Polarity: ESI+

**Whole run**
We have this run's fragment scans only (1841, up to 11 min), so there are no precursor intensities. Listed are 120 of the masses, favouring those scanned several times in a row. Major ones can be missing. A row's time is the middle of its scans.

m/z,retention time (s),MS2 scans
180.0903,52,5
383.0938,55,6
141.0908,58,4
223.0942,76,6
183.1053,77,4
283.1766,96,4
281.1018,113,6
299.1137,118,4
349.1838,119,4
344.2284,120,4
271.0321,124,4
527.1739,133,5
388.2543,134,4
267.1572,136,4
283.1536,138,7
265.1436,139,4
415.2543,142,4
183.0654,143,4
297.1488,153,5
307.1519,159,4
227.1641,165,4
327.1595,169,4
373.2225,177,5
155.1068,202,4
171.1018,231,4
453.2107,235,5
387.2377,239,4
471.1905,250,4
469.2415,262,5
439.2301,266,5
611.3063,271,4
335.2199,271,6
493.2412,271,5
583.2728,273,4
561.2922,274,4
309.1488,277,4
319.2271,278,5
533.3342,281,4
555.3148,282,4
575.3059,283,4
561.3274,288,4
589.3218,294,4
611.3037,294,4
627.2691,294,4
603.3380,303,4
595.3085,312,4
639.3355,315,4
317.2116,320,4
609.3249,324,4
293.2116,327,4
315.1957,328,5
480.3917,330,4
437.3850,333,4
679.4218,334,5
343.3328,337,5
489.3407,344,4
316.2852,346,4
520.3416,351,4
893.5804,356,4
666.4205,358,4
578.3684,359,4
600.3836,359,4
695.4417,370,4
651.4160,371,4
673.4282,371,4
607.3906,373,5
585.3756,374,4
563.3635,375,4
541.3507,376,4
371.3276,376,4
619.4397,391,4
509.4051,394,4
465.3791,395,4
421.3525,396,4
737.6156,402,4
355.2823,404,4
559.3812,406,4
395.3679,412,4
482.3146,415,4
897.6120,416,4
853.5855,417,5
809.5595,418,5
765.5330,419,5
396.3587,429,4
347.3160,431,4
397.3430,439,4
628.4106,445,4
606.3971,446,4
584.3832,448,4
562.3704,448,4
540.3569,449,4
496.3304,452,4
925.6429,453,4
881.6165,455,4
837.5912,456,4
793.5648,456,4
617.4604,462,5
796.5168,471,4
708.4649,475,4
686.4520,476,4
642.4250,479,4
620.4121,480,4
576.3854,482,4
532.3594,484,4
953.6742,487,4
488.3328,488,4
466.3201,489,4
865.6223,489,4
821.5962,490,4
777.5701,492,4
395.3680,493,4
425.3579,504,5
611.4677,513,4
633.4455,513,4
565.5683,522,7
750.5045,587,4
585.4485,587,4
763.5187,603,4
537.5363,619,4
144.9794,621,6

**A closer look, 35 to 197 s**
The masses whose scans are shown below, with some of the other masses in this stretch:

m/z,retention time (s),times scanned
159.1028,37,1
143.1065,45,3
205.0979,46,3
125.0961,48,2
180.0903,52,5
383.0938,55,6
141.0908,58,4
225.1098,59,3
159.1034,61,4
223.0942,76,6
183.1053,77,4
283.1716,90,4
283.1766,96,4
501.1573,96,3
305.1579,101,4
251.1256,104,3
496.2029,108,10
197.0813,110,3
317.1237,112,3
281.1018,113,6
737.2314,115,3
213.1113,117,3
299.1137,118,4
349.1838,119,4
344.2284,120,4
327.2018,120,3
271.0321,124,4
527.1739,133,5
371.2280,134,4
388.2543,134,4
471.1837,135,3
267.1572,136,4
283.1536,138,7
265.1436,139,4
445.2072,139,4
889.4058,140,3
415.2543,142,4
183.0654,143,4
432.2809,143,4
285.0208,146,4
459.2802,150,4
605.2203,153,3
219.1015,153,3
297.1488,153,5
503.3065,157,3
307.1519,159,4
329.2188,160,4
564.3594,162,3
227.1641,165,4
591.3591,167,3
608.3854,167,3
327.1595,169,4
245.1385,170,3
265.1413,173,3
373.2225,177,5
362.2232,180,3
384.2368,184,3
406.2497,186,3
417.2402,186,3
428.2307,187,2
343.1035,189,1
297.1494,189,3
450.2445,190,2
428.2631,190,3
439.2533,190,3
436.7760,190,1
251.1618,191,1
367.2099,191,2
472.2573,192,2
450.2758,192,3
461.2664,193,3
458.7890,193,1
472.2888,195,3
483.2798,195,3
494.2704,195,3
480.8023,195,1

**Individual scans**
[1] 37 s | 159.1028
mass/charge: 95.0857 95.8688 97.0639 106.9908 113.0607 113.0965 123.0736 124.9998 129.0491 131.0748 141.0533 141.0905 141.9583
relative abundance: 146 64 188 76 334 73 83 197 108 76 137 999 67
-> Losses from the precursor: C2H6O to 113.0607, CH2O2 + H2O to 95.0857. By mass alone: 113.0965 C7H13O+, 95.0857 C7H11+.

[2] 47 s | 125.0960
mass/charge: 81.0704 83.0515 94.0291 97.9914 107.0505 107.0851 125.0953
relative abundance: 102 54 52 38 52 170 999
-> Ion C8H13O+, likely [M+H]+ of C8H12O; structure open. Confidence 0.95.
Peaks:
81.0704 C6H9+ (loss of C2H4O)
107.0851 C8H11+ (loss of H2O)
125.0953 precursor
Structure candidates for C8H12O [M+H]+, most likely first:
2-butylfuran, CCCCc1ccco1, p=0.30
2-(3-methyl-2-methylidenebut-3-enyl)oxirane, C=C(C)C(=C)CC1CO1, p=0.08
5,5-dimethylcyclohexa-1,3-dien-1-ol, CC1(C)C=CC=C(O)C1, p=0.04
something else, p=0.58

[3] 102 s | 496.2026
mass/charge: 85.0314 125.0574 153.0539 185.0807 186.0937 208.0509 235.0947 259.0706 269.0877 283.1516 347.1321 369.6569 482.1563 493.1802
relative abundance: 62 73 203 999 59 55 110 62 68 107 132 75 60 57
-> Ion C20H34NO13+, likely [M+NH4]+ of C20H30O13; structure open. Confidence 0.95.
Peaks:
153.0539 C8H9O3+
185.0807 C9H13O4+
347.1321 C15H23O9+

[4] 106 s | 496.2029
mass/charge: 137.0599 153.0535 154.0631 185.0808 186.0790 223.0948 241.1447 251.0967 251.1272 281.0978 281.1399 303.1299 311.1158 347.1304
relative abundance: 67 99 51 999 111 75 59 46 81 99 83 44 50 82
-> Ion C20H34NO13+, likely [M+NH4]+ of C20H30O13; structure open. Confidence 0.93.
Peaks:
137.0599 C8H9O2+
153.0535 C8H9O3+
185.0808 C9H13O4+
251.1272 C14H19O4+

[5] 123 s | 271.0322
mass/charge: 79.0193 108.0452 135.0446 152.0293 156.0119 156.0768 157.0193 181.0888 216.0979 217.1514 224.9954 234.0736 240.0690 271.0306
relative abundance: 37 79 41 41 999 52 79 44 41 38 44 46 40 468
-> Best structure, with high confidence: sulfamethizole, Cc1nnc(NS(=O)(=O)c2ccc(N)cc2)s1 (C9H10N4O2S2, [M+H]+). Confidence 1.00. Likely class: Benzene and substituted derivatives.
Peaks:
156.0119 C6H6NO2S+
271.0306 precursor
Structure candidates for C9H10N4O2S2 [M+H]+, most likely first:
sulfamethizole, Cc1nnc(NS(=O)(=O)c2ccc(N)cc2)s1, p=1.00
something else, p=0.00

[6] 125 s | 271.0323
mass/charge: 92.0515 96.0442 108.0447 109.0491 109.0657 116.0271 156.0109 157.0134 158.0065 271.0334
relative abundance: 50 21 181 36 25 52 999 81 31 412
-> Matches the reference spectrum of sulfamethizole. Formula C9H10N4O2S2, ion [M+H]+, structure Cc1nnc(NS(=O)(=O)c2ccc(N)cc2)s1. Belongs to Benzene and substituted derivatives.
Peaks:
108.0447 C6H6NO+
116.0271 C3H6N3S+
156.0109 C6H6NO2S+
271.0334 precursor

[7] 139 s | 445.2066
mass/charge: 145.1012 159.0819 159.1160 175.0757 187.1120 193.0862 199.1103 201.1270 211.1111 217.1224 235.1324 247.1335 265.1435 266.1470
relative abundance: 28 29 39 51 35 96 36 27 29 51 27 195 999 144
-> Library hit: CC(C=CC1(O)C2(C)COC1(C)CC(OC1OC(CO)C(O)C(O)C1O)C2)=CC(=O)O; C21H32O10; [M+H]+. A positional isomer or stereoisomer could give the same spectrum. Belongs to Lipids and lipid-like molecules > Prenol lipids.
Peaks:
145.1012 C11H13+
159.1160 C12H15+
175.0757 C11H11O2+
187.1120 C13H15O+
193.0862 C11H13O3+
201.1270 C14H17O+
211.1111 C15H15O+
217.1224 C14H17O2+
247.1335 C15H19O3+
265.1435 C15H21O4+

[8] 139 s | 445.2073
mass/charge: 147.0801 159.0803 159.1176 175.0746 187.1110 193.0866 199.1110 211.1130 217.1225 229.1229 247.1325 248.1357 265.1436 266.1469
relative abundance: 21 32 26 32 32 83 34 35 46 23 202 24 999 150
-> C21H32O10, [M+H]+, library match (level 2). SMILES CC(C=CC1(O)C2(C)COC1(C)CC(OC1OC(CO)C(O)C(O)C1O)C2)=CC(=O)O Stereochemistry is not determined. Class: Prenol lipids.
Peaks:
187.1110 C13H15O+
193.0866 C11H13O3+
199.1110 C14H15O+
217.1225 C14H17O2+
229.1229 C15H17O2+
247.1325 C15H19O3+
265.1436 C15H21O4+

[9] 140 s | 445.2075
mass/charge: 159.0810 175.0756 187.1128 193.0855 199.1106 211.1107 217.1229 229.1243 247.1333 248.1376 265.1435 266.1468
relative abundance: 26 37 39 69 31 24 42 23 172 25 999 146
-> [M+H]+ of C21H32O10; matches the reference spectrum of C12(C)COC(C)(CC(OC3OC(CO)C(O)C(O)C3O)C1)C2(O)C=CC(C)=CC(=O)O. Regioisomers cannot be ruled out by MS2.
Peaks:
193.0855 C11H13O3+
199.1106 C14H15O+
211.1107 C15H15O+
217.1229 C14H17O2+
247.1333 C15H19O3+
265.1435 C15H21O4+

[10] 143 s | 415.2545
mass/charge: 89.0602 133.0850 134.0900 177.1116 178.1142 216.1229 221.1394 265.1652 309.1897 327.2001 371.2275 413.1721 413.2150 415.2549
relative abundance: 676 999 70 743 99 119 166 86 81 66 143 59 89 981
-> C18H38O10, seen as [M+H]+. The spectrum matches Nonaethylene glycol, OCCOCCOCCOCCOCCOCCOCCOCCOCCO (MSI level 2).
Peaks:
89.0602 C4H9O2+
265.1652 C12H25O6+
309.1897 C14H29O7+
327.2001 C14H31O8+ (loss of C4H8O2)
371.2275 C16H35O9+ (loss of C2H4O)
415.2549 precursor

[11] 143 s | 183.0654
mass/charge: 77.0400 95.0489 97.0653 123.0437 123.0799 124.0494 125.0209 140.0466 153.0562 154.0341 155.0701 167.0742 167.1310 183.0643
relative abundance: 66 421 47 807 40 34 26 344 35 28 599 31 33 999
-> [M+H]+ of Syringaldehyde (C9H10O4); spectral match. COc1cc(C=O)cc(OC)c1O.
Peaks:
95.0489 C6H7O+ (loss of C3H4O3)
123.0437 C7H7O2+ (loss of C2H4O2)
140.0466 C7H8O3+•
155.0701 C8H11O3+ (loss of CO)
183.0643 precursor

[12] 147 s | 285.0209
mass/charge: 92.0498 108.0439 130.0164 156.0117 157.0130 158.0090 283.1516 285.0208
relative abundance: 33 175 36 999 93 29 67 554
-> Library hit: Sulfachloropyridazine; C10H9ClN4O2S; [M+H]+; Nc1ccc(S(=O)(=O)Nc2ccc(Cl)nn2)cc1. The spectrum does not separate it from Sulfaclozine (Nc1ccc(S(=O)(=O)Nc2cncc(Cl)n2)cc1). Belongs to Benzenoids > Benzene and substituted derivatives.
Peaks:
92.0498 C6H6N+
108.0439 C6H6NO+
130.0164 C4H5ClN3+
156.0117 C6H6NO2S+
285.0208 precursor

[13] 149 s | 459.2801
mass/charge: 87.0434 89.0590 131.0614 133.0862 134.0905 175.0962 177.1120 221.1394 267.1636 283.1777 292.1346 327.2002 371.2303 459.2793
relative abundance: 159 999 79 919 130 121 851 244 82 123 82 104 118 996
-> Best structure, with high confidence: decaethylene glycol, OCCOCCOCCOCCOCCOCCOCCOCCOCCOCCO (C20H42O11, [M+H]+). Confidence 0.91. Likely class: Organooxygen compounds.
Peaks:
87.0434 C4H7O2+
89.0590 C4H9O2+
175.0962 C8H15O4+
327.2002 C14H31O8+
459.2793 precursor
Structure candidates for C20H42O11 [M+H]+, most likely first:
decaethylene glycol, OCCOCCOCCOCCOCCOCCOCCOCCOCCOCCO, p=0.91
something else, p=0.09

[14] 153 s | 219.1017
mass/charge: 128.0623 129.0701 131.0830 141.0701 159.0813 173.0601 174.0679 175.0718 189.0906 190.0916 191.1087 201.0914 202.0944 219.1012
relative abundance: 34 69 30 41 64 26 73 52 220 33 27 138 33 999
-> Composition C13H15O3+; not identified further. Confidence 1.00.
Peaks:
128.0623 C10H8+•
129.0701 C10H9+ (loss of C3H6O3)
141.0701 C11H9+ (loss of C2H6O3)
173.0601 C11H9O2+ (loss of C2H6O)
174.0679 C11H10O2+•
189.0906 C12H13O2+ (loss of CH2O)
201.0914 C13H13O2+ (loss of H2O)
219.1012 precursor

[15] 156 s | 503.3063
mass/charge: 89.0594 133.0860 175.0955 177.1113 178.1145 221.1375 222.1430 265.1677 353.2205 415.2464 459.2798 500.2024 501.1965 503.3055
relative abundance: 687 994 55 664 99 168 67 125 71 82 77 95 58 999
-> Best structure, with high confidence: undecaethylene glycol, OCCOCCOCCOCCOCCOCCOCCOCCOCCOCCOCCO (C22H46O12, [M+H]+). Confidence 0.93.
Peaks:
89.0594 C4H9O2+
175.0955 C8H15O4+
221.1375 C10H21O5+
459.2798 C20H43O11+ (loss of C2H4O)
503.3055 precursor
Structure candidates for C22H46O12 [M+H]+, most likely first:
undecaethylene glycol, OCCOCCOCCOCCOCCOCCOCCOCCOCCOCCOCCO, p=0.93
something else, p=0.07

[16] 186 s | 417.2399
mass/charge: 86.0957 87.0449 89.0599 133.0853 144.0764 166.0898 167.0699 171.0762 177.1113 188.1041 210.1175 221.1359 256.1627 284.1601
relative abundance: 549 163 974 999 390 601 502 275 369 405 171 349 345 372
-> By mass alone: 171.0762 C7H11N2O3+, 144.0764 C5H10N3O2+, 89.0599 C4H9O2+, 86.0957 C5H12N+. Commonly read as 89.0599 (polyethylene glycol unit), 86.0957 (leucine or isoleucine immonium), though other structures fit.

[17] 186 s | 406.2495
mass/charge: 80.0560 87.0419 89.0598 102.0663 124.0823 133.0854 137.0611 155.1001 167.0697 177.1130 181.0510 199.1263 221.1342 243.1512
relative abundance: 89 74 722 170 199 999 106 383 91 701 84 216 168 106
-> By mass alone: 89.0598 C4H9O2+. Commonly read as 89.0598 (polyethylene glycol unit), though other structures fit.

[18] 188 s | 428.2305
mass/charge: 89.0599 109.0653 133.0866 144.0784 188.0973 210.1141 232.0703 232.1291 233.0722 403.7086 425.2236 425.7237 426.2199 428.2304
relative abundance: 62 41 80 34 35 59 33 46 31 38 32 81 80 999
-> By mass alone: 109.0653 C7H9O+, 89.0599 C4H9O2+. Commonly read as 89.0599 (polyethylene glycol unit), though other structures fit.

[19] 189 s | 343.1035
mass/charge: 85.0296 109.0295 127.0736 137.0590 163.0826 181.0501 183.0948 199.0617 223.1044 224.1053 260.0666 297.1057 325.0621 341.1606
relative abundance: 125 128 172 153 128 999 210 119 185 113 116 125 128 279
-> Composition C15H19O9+; not identified further. This scan alone may not settle the call.

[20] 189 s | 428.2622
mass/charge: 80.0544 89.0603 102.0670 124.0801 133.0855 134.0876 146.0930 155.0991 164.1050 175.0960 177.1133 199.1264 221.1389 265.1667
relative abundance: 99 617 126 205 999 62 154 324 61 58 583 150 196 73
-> Best ion formula, uncertain: C22H38NO7+. This scan alone may not settle the call. Confidence 0.80.
Peaks:
89.0603 C4H9O2+
175.0960 C8H15O4+
221.1389 C10H21O5+

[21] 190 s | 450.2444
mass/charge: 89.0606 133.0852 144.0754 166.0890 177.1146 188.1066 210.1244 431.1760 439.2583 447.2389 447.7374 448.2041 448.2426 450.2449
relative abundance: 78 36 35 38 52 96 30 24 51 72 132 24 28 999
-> Best ion formula, uncertain: C22H37NNaO7+. Another ion of the same compound would help confirm this.

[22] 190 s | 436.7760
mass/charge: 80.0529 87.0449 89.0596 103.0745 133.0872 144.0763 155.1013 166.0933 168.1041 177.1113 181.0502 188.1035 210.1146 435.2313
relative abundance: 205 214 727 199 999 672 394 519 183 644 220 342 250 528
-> By mass alone: 144.0763 C5H10N3O2+, 89.0596 C4H9O2+. Commonly read as 89.0596 (polyethylene glycol unit), though other structures fit.

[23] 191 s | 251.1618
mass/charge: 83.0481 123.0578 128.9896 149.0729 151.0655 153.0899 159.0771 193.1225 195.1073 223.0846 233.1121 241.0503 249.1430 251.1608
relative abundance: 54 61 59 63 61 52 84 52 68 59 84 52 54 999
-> Best ion formula, uncertain: C13H24NaO3+. This scan alone may not settle the call.

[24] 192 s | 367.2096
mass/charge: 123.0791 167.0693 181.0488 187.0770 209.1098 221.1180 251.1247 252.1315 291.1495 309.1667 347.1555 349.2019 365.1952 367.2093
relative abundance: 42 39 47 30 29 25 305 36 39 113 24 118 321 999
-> Best ion formula, uncertain: C18H32NaO6+. This scan alone may not settle the call.

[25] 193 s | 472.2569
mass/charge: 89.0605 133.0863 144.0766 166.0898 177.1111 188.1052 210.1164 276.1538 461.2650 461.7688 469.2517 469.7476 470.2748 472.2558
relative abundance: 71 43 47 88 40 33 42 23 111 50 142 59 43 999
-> By mass alone: 144.0766 C5H10N3O2+.

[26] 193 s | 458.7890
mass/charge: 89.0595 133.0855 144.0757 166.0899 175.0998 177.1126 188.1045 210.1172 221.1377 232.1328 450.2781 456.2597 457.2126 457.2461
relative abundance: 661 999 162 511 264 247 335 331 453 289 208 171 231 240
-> By mass alone: 89.0595 C4H9O2+. Commonly read as 89.0595 (polyethylene glycol unit), though other structures fit.

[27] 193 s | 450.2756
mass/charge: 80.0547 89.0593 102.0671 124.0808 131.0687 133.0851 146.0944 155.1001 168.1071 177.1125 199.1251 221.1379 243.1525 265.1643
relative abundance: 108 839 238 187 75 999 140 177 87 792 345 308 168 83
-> By mass alone: 89.0593 C4H9O2+. Commonly read as 89.0593 (polyethylene glycol unit), though other structures fit.

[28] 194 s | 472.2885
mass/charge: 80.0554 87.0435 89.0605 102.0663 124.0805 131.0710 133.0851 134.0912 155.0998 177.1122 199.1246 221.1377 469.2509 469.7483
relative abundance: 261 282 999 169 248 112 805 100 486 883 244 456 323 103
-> Best ion formula, uncertain: C24H42NO8+. This scan alone may not settle the call. Confidence 0.72.
Peaks:
87.0435 C4H7O2+
89.0605 C4H9O2+
131.0710 C6H11O3+
221.1377 C10H21O5+

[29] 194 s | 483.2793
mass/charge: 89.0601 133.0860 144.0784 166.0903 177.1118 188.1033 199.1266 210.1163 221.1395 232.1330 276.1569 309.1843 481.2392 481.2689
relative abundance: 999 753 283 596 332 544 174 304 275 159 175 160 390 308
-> By mass alone: 89.0601 C4H9O2+. Commonly read as 89.0601 (polyethylene glycol unit), though other structures fit.

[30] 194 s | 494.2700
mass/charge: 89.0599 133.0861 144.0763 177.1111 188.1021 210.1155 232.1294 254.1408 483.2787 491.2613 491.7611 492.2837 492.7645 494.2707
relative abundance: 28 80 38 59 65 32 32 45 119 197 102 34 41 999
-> Best ion formula, uncertain: C24H41NNaO8+. Another ion of the same compound would help confirm this.

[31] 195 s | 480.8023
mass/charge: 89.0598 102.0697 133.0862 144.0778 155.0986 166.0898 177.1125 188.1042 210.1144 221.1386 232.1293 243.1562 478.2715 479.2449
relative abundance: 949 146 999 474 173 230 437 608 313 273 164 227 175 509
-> By mass alone: 89.0598 C4H9O2+. Commonly read as 89.0598 (polyethylene glycol unit), though other structures fit.

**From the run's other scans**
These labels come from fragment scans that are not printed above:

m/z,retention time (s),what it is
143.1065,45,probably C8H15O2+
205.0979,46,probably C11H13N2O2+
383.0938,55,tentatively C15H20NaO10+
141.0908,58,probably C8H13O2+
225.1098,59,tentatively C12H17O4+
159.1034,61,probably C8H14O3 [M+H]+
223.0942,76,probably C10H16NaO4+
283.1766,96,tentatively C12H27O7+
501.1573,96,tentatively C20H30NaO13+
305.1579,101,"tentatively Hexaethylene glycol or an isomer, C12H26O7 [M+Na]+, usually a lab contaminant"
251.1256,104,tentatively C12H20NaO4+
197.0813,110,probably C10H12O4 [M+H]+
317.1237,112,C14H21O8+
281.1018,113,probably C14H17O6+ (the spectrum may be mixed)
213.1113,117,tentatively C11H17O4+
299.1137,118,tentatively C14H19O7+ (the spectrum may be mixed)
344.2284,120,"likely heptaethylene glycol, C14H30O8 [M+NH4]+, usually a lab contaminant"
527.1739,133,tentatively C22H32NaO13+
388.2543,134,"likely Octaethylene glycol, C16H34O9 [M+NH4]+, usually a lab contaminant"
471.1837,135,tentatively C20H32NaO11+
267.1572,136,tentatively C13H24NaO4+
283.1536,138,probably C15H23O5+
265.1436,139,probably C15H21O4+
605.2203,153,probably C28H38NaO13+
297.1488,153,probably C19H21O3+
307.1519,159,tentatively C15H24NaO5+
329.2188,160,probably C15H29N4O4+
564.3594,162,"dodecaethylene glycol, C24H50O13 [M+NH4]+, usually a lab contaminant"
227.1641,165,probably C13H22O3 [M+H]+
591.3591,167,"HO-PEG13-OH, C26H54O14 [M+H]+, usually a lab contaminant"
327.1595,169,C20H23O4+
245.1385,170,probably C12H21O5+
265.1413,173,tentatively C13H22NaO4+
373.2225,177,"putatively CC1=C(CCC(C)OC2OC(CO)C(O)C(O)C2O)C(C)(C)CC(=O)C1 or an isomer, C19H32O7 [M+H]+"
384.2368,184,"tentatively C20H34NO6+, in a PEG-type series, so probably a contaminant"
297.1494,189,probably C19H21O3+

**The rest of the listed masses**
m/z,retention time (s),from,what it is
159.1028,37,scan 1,unassigned
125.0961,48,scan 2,probably C8H12O [M+H]+
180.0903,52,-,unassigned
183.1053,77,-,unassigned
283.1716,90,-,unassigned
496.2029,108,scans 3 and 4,probably C20H30O13 [M+NH4]+
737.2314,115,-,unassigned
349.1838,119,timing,"probably [M+Na]+ of the molecule that gives 344.2284 (likely heptaethylene glycol), usually a lab contaminant"
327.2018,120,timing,"probably [M+H]+ of the molecule that gives 344.2284 (likely heptaethylene glycol), usually a lab contaminant"
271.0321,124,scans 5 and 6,"sulfamethizole, C9H10N4O2S2 [M+H]+, often an added standard"
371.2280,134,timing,"probably [M+H]+ of the molecule that gives 388.2543 (likely Octaethylene glycol), usually a lab contaminant"
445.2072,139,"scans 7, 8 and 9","putatively CC(C=CC1(O)C2(C)COC1(C)CC(OC1OC(CO)C(O)C(O)C1O)C2)=CC(=O)O or an isomer, C21H32O10 [M+H]+"
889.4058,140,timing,probably [2M+H]+ of the molecule that gives 445.2072 (C21H32O10)
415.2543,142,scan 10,"putatively Nonaethylene glycol, C18H38O10 [M+H]+, usually a lab contaminant"
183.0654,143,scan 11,"putatively Syringaldehyde, C9H10O4 [M+H]+"
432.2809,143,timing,"probably [M+NH4]+ of the molecule that gives 415.2543 (putatively Nonaethylene glycol), usually a lab contaminant"
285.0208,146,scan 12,"putatively Sulfachloropyridazine or an isomer, C10H9ClN4O2S [M+H]+, often an added standard"
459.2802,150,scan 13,"decaethylene glycol, C20H42O11 [M+H]+, usually a lab contaminant"
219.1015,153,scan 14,C13H15O3+
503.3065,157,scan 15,"undecaethylene glycol, C22H46O12 [M+H]+, usually a lab contaminant"
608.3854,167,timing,"probably [M+NH4]+ of the molecule that gives 591.3591 (HO-PEG13-OH), usually a lab contaminant"
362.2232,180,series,"probably an ethoxylated polymer, in a series 44.026 Da apart in neutral mass"
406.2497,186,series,"probably an ethoxylated polymer, in a series 44.026 Da apart in neutral mass"
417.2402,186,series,"probably an ethoxylated polymer, in a series 44.026 Da apart in neutral mass"
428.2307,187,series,"probably an ethoxylated polymer, in a series 44.026 Da apart in neutral mass"
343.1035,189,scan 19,probably C15H19O9+
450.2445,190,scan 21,"tentatively C22H37NNaO7+, in a PEG-type series, so probably a contaminant"
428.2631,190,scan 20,"tentatively C22H38NO7+, in a PEG-type series, so probably a contaminant"
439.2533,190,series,"probably an ethoxylated polymer, in a series 44.026 Da apart in neutral mass"
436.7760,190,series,"probably an ethoxylated polymer, in a series 44.026 Da apart in neutral mass"
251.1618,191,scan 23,tentatively C13H24NaO3+
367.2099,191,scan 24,tentatively C18H32NaO6+
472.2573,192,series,"probably an ethoxylated polymer, in a series 44.026 Da apart in neutral mass"
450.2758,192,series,"probably an ethoxylated polymer, in a series 44.026 Da apart in neutral mass"
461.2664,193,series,"probably an ethoxylated polymer, in a series 44.026 Da apart in neutral mass"
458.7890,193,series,"probably an ethoxylated polymer, in a series 44.026 Da apart in neutral mass"
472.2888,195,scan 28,"tentatively C24H42NO8+, in a PEG-type series, so probably a contaminant"
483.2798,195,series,"probably an ethoxylated polymer, in a series 44.026 Da apart in neutral mass"
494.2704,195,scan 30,"tentatively C24H41NNaO8+, in a PEG-type series, so probably a contaminant"
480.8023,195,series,"probably an ethoxylated polymer, in a series 44.026 Da apart in neutral mass"

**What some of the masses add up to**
- At 120 s, 3 masses probably come from one molecule, likely heptaethylene glycol (C14H30O8), usually a lab contaminant: 344.2284 [M+NH4]+, 327.2018 [M+H]+ and 349.1838 [M+Na]+.
- At 134 s, 2 masses probably come from one molecule, likely Octaethylene glycol (C16H34O9), usually a lab contaminant: 388.2543 [M+NH4]+ and 371.2280 [M+H]+.
- At 139 s, 2 masses probably come from one molecule, putatively CC(C=CC1(O)C2(C)COC1(C)CC(OC1OC(CO)C(O)C(O)C1O)C2)=CC(=O)O or an isomer (C21H32O10): 445.2072 [M+H]+ and 889.4058 [2M+H]+.
- At 142 s, 2 masses probably come from one molecule, putatively Nonaethylene glycol (C18H38O10), usually a lab contaminant: 415.2543 [M+H]+ and 432.2809 [M+NH4]+.
- At 167 s, 2 masses probably come from one molecule, HO-PEG13-OH (C26H54O14), usually a lab contaminant: 591.3591 [M+H]+ and 608.3854 [M+NH4]+.